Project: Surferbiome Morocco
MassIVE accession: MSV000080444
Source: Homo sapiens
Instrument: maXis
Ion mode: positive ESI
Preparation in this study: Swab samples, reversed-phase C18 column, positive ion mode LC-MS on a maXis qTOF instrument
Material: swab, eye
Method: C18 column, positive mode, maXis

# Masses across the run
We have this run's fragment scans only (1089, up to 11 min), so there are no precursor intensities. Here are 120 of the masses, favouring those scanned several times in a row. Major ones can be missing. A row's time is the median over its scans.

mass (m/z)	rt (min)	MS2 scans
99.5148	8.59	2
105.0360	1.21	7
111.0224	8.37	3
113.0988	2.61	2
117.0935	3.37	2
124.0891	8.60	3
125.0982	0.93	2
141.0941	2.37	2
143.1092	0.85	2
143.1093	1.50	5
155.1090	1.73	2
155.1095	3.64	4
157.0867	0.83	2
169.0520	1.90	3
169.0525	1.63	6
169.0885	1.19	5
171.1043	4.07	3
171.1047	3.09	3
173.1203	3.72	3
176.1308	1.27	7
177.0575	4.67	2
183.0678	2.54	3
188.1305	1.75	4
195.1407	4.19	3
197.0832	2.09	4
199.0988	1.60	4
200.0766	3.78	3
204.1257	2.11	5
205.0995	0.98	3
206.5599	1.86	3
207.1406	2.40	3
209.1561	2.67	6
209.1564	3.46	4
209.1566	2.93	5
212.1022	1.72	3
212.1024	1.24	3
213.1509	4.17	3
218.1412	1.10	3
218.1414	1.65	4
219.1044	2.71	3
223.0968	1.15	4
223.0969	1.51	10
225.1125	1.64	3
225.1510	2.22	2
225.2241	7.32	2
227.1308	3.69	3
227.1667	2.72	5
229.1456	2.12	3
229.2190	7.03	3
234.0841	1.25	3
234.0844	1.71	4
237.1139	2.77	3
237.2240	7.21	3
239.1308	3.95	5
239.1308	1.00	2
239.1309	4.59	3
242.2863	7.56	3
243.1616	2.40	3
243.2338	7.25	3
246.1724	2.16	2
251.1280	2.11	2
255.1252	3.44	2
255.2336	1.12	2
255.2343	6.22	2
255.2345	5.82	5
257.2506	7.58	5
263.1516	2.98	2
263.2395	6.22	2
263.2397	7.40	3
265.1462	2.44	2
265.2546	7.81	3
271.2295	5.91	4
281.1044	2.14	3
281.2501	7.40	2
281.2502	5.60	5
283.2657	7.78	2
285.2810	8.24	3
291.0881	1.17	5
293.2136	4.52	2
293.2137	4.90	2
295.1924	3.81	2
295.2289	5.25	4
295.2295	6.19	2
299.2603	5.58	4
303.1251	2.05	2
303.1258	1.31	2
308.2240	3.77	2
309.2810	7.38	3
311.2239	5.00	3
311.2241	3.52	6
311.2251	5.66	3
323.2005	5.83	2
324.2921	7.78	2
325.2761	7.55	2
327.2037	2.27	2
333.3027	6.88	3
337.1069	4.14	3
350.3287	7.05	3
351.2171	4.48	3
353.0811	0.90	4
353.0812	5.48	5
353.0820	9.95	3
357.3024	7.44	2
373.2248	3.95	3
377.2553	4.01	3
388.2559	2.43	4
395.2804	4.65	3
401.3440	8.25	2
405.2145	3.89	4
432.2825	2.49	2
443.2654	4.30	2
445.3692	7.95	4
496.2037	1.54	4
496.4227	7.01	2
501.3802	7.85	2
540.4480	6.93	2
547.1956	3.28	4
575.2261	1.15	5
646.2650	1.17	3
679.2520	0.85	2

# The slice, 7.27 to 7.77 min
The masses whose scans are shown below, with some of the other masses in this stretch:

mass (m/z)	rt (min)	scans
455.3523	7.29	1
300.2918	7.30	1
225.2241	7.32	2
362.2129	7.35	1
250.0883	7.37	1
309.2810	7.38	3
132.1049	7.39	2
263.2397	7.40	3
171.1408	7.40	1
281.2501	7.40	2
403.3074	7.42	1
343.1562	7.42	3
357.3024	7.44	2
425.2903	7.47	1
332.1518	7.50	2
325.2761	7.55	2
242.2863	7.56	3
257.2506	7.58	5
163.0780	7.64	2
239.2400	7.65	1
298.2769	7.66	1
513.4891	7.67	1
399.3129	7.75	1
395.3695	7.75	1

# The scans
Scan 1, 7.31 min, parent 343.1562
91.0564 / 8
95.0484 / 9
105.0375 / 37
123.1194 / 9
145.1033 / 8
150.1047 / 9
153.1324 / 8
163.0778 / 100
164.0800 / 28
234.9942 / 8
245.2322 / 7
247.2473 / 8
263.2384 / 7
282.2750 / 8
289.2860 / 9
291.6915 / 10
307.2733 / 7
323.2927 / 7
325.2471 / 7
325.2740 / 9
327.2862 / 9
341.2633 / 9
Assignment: Likely Di(propylene glycol) dibenzoate, CC(COCC(C)OC(=O)c1ccccc1)OC(=O)c1ccccc1 or a close isomer (C20H22O5, [M+H]+).
Ranked candidates for C20H22O5 [M+H]+: Di(propylene glycol) dibenzoate, CC(COCC(C)OC(=O)c1ccccc1)OC(=O)c1ccccc1 43% | 3-(3-benzoyloxypropoxy)propyl benzoate, O=C(OCCCOCCCOC(=O)c1ccccc1)c1ccccc1 6% | 2-(2-benzoyloxypropoxy)propyl benzoate, CC(COC(=O)c1ccccc1)OCC(C)OC(=O)c1ccccc1 5% | other 46%
Annotated peaks: 91.0564 C7H7+ | 95.0484 C6H7O+ | 123.1194 C9H15+ | 145.1033 C11H13+ | 163.0778 C10H11O2+

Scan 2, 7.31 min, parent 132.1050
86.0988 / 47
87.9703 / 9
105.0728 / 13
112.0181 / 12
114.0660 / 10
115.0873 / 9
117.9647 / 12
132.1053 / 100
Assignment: Losses from the precursor: CH2O2 to 86.0988. Small ions: 86.0988 C5H12N+. Formula: undetermined. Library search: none.

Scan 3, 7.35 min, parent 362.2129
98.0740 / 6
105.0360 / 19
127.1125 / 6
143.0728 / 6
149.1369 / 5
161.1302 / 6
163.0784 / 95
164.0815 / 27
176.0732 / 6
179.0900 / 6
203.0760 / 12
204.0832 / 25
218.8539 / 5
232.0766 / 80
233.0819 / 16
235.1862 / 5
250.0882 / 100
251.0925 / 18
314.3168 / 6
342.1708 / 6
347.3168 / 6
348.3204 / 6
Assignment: Octocrylene, CCCCC(CC)COC(=O)C(C#N)=C(c1ccccc1)c1ccccc1 or a close isomer (C24H27NO2, [M+H]+). Class: Benzene and substituted derivatives.
Ranked candidates for C24H27NO2 [M+H]+: Octocrylene, CCCCC(CC)COC(=O)C(C#N)=C(c1ccccc1)c1ccccc1 28% | octan-2-yl 2-cyano-3,3-diphenylprop-2-enoate, CCCCCCC(C)OC(=O)C(C#N)=C(c1ccccc1)c1ccccc1 4% | other 68%
Annotated peaks: 105.0360 C7H5O+ | 127.1125 C8H15O+ | 163.0784 C10H11O2+ | 176.0732 C10H10NO2+ | 204.0832 C15H10N+ | 232.0766 C16H10NO+ | 250.0882 C16H12NO2+

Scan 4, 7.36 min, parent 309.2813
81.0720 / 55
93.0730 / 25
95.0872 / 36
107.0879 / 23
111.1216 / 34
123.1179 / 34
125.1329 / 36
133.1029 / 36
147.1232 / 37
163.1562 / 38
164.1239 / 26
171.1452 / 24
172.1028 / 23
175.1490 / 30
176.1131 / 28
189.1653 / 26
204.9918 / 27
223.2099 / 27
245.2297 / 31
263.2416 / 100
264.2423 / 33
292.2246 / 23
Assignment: Tentatively the lipid FA 18:2 ethyl ester (C20H36O2, [M+H]+).

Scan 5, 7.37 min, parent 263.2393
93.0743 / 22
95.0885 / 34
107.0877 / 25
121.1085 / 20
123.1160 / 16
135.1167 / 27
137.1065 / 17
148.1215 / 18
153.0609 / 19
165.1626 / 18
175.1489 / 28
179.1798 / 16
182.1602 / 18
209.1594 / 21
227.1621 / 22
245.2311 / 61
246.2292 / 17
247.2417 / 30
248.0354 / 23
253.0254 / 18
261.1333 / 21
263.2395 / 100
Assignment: Composition C18H31O+; not identified further.

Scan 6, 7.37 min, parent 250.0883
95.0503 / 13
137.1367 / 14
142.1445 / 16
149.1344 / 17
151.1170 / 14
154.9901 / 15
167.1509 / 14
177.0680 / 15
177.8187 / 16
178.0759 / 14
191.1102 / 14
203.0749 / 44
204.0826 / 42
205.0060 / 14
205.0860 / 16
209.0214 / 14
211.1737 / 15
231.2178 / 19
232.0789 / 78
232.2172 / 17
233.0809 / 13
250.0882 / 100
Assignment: Likely formula C16H11NO2 ([M+H]+, ion C16H12NO2+).

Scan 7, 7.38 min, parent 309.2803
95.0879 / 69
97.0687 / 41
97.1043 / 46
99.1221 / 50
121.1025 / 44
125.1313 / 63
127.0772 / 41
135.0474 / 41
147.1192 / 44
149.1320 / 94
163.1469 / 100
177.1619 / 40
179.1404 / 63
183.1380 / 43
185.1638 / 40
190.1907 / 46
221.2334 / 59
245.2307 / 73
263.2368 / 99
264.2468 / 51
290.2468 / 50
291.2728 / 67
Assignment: Composition C20H37O2+; not identified further.

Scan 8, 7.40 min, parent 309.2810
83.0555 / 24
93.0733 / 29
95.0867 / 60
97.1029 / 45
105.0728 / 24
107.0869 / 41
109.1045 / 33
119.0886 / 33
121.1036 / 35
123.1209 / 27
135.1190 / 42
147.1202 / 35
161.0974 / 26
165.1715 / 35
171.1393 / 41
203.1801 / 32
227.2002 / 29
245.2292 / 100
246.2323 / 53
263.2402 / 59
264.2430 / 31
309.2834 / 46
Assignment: Composition C20H37O2+; not identified further.

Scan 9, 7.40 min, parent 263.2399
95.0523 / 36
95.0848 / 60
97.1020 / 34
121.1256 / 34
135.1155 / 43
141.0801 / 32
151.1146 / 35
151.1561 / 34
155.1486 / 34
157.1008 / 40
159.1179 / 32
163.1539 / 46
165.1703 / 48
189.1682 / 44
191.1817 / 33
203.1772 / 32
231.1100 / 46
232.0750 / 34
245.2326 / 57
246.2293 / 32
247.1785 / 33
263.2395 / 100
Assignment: Tentative composition C18H31O+. Much of the strong signal is not assigned to this ion.

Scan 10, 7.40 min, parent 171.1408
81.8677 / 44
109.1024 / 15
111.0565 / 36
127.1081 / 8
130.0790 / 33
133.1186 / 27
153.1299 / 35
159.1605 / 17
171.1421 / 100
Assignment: Losses from the precursor: H2O to 153.1299. Small ions: 109.1024 C8H13+. Formula: undetermined. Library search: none.

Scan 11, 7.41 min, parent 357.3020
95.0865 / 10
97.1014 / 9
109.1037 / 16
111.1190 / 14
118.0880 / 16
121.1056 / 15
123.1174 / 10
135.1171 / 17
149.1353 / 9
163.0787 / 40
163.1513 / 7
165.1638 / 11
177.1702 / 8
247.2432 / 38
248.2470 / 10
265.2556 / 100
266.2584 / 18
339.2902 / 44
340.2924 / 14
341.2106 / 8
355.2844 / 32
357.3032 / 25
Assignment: Tentatively the lipid MG 18:1 (C21H40O4, [M+H]+).
Annotated peaks: 95.0865 C7H11+ | 97.1014 C7H13+ | 109.1037 C8H13+ | 111.1190 C8H15+ | 123.1174 C9H15+ | 135.1171 C10H15+ | 149.1353 C11H17+ | 163.1513 C12H19+ | 165.1638 C12H21+ | 247.2432 C18H31+ | 265.2556 C18H33O+ loss of C3H8O3 | 339.2902 C21H39O3+ loss of H2O | 357.3032 C21H41O4+ (precursor)

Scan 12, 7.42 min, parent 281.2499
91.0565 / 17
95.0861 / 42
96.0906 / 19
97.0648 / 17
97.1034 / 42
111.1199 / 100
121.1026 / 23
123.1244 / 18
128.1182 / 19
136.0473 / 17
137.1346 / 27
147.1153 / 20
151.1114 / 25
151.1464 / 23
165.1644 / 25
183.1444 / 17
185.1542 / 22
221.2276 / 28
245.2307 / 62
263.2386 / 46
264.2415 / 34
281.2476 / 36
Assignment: Composition C18H33O2+; not identified further.

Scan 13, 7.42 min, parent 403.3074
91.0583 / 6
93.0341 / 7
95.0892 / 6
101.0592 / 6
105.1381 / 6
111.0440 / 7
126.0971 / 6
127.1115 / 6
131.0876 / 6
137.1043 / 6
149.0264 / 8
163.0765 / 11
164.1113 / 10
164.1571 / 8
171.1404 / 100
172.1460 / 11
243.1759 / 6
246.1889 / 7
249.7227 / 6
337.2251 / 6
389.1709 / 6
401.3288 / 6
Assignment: [M+H]+ of C22H42O6; a weak lead is Triethylene glycol bis(2-ethylhexanoate), CCCCC(CC)C(=O)OCCOCCOCCOC(=O)C(CC)CCCC or something close to it.
Ranked candidates for C22H42O6 [M+H]+: Triethylene glycol bis(2-ethylhexanoate), CCCCC(CC)C(=O)OCCOCCOCCOC(=O)C(CC)CCCC 16% | other 84%
Annotated peaks: 93.0341 C6H5O+ | 101.0592 C5H9O2+ | 111.0440 C6H7O2+ | 127.1115 C8H15O+ | 131.0876 C10H11+ | 163.0765 C10H11O2+ | 171.1404 C10H19O2+

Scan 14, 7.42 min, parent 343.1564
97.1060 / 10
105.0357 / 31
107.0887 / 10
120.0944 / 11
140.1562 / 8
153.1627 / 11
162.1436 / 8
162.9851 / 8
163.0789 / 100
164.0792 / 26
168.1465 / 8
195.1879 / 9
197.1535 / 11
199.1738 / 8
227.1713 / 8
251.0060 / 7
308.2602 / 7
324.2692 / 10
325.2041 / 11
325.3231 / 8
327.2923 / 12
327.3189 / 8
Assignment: Tentative composition C20H23O5+. Much of the strong signal is not assigned to this ion.

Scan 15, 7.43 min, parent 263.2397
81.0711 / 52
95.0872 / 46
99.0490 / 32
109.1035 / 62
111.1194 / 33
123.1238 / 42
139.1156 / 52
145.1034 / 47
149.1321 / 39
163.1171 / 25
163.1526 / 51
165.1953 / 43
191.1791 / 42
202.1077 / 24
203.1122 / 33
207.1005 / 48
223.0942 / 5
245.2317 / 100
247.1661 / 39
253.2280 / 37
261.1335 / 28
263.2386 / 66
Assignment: Tentative composition C18H31O+.

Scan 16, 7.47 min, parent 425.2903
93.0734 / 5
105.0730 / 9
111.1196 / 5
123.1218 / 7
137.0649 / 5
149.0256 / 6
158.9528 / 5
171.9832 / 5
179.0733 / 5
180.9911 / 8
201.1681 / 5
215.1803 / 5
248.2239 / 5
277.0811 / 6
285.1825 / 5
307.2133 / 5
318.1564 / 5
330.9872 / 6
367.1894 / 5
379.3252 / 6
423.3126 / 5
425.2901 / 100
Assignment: Appears at about the same time as scan 13, and together they fit one molecule, C22H42O6, as [M+H]+ there and [M+Na]+ here. The ion is then C22H42NaO6+.

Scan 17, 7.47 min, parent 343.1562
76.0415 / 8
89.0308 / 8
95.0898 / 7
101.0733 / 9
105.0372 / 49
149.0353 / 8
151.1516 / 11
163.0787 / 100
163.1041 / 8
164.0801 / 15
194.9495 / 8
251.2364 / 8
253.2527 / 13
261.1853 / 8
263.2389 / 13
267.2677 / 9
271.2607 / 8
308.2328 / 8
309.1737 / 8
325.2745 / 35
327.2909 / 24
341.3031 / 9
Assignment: Tentative composition C20H23O5+. Much of the strong signal is not assigned to this ion.

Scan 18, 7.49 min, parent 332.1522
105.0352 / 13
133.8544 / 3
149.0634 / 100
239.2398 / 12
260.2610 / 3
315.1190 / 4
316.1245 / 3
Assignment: Composition C18H22NO5+; not identified further. This scan alone may not settle the call. Much of the strong signal is not assigned to this ion.

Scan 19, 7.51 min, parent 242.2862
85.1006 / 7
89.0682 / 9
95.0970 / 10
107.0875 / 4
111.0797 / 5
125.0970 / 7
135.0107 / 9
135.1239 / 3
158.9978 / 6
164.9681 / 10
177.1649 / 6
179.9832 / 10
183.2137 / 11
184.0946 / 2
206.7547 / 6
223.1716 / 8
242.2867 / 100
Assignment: Tentative composition C16H36N+.

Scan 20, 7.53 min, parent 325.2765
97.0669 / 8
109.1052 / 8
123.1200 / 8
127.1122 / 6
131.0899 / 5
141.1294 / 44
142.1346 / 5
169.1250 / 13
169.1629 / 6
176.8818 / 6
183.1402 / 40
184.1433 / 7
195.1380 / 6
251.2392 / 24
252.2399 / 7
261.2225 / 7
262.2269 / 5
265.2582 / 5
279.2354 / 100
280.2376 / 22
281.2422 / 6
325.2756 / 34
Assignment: Likely formula C20H36O3 ([M+H]+, ion C20H37O3+).
Annotated peaks: 97.0669 C6H9O+ | 127.1122 C8H15O+ | 141.1294 C9H17O+ | 169.1250 C10H17O2+ | 183.1402 C11H19O2+ | 195.1380 C12H19O2+ | 251.2392 C17H31O+ loss of C3H6O2 | 261.2225 C18H29O+ | 279.2354 C18H31O2+ loss of C2H6O | 325.2756 C20H37O3+ (precursor)

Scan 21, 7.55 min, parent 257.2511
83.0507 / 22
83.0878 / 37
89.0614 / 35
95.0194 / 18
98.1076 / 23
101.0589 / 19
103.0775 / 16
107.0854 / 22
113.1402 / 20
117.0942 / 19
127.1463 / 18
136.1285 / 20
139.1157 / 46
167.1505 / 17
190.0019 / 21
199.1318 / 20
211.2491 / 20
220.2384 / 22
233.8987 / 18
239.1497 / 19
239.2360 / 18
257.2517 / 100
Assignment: Tentative composition C16H33O2+. This scan alone may not settle the call. Much of the strong signal is not assigned to this ion.

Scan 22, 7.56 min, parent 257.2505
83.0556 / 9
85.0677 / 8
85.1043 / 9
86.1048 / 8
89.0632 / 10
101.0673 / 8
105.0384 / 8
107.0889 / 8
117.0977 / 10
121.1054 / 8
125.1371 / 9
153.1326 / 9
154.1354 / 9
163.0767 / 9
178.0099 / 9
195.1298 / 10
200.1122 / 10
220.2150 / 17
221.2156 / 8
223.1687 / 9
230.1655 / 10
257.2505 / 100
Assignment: Tentative composition C16H33O2+. This scan alone may not settle the call.

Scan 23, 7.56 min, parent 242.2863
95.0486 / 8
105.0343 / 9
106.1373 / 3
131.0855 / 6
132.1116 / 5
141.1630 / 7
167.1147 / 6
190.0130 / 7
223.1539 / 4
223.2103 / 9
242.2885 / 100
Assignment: Tentative composition C16H36N+.

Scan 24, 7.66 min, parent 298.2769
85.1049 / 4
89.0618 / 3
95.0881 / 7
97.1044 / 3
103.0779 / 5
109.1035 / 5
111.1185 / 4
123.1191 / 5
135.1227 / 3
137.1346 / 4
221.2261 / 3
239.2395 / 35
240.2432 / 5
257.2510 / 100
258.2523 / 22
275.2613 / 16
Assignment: Composition C18H36NO2+; not identified further.
Annotated peaks: 103.0779 C5H11O2+ | 109.1035 C8H13+ | 111.1185 C8H15+ | 123.1191 C9H15+ | 137.1346 C10H17+ | 239.2395 C16H31O+ loss of C2H5NO | 257.2510 C16H33O2+ loss of C2H3N

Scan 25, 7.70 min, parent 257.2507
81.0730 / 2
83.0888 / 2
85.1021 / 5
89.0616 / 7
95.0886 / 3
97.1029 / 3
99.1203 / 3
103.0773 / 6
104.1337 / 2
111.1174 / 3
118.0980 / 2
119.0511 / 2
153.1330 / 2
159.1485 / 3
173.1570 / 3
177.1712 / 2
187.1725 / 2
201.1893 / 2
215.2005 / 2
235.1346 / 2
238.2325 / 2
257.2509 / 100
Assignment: Tentative composition C16H33O2+.

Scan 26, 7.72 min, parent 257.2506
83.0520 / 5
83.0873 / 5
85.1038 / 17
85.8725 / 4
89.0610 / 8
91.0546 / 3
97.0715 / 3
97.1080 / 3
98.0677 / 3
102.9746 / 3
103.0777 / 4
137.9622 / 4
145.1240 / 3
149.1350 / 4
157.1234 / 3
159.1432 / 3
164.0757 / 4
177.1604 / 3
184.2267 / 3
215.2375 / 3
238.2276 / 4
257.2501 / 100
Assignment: Tentative composition C16H33O2+.

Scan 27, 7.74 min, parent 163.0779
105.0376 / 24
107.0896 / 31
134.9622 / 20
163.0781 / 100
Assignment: Tentative composition C10H11O2+. This scan alone may not settle the call.

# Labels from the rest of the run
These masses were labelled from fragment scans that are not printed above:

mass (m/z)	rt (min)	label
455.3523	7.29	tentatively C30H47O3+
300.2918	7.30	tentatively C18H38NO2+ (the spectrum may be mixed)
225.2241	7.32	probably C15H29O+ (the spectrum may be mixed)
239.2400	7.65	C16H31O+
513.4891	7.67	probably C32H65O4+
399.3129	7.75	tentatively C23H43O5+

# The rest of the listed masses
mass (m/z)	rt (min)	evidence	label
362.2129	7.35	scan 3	Octocrylene or an isomer, C24H27NO2 [M+H]+, usually a lab contaminant
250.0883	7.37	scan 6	probably C16H11NO2 [M+H]+
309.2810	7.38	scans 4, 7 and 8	tentatively FA 18:2 ethyl ester, C20H36O2 [M+H]+
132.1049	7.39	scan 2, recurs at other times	unknown (perhaps background, or a peak's tail)
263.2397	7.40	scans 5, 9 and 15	probably C18H31O+
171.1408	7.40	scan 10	unknown
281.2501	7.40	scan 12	probably C18H33O2+
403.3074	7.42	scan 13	tentatively Triethylene glycol bis(2-ethylhexanoate) or an isomer, C22H42O6 [M+H]+, usually a lab contaminant
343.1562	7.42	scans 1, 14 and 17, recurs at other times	likely Di(propylene glycol) dibenzoate or an isomer, C20H22O5 [M+H]+, usually a lab contaminant (perhaps background, or a peak's tail)
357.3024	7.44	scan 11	tentatively MG 18:1, C21H40O4 [M+H]+
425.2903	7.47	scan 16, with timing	probably [M+Na]+ of the molecule that gives 403.3074 (tentatively Triethylene glycol bis(2-ethylhexanoate) or an isomer), usually a lab contaminant
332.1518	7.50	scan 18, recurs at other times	probably C18H22NO5+ (the spectrum may be mixed) (perhaps background, or a peak's tail)
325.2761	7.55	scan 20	probably C20H36O3 [M+H]+
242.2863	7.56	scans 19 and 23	tentatively C16H36N+
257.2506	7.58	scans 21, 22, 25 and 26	tentatively C16H33O2+ (the spectrum may be mixed)
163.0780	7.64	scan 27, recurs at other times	tentatively C10H11O2+ (perhaps background, or a peak's tail)
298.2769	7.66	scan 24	C18H36NO2+
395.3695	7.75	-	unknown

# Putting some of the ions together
- At 7.42 min, 2 masses probably come from one molecule, tentatively Triethylene glycol bis(2-ethylhexanoate) or an isomer (C22H42O6), usually a lab contaminant: 403.3074 [M+H]+ and 425.2903 [M+Na]+.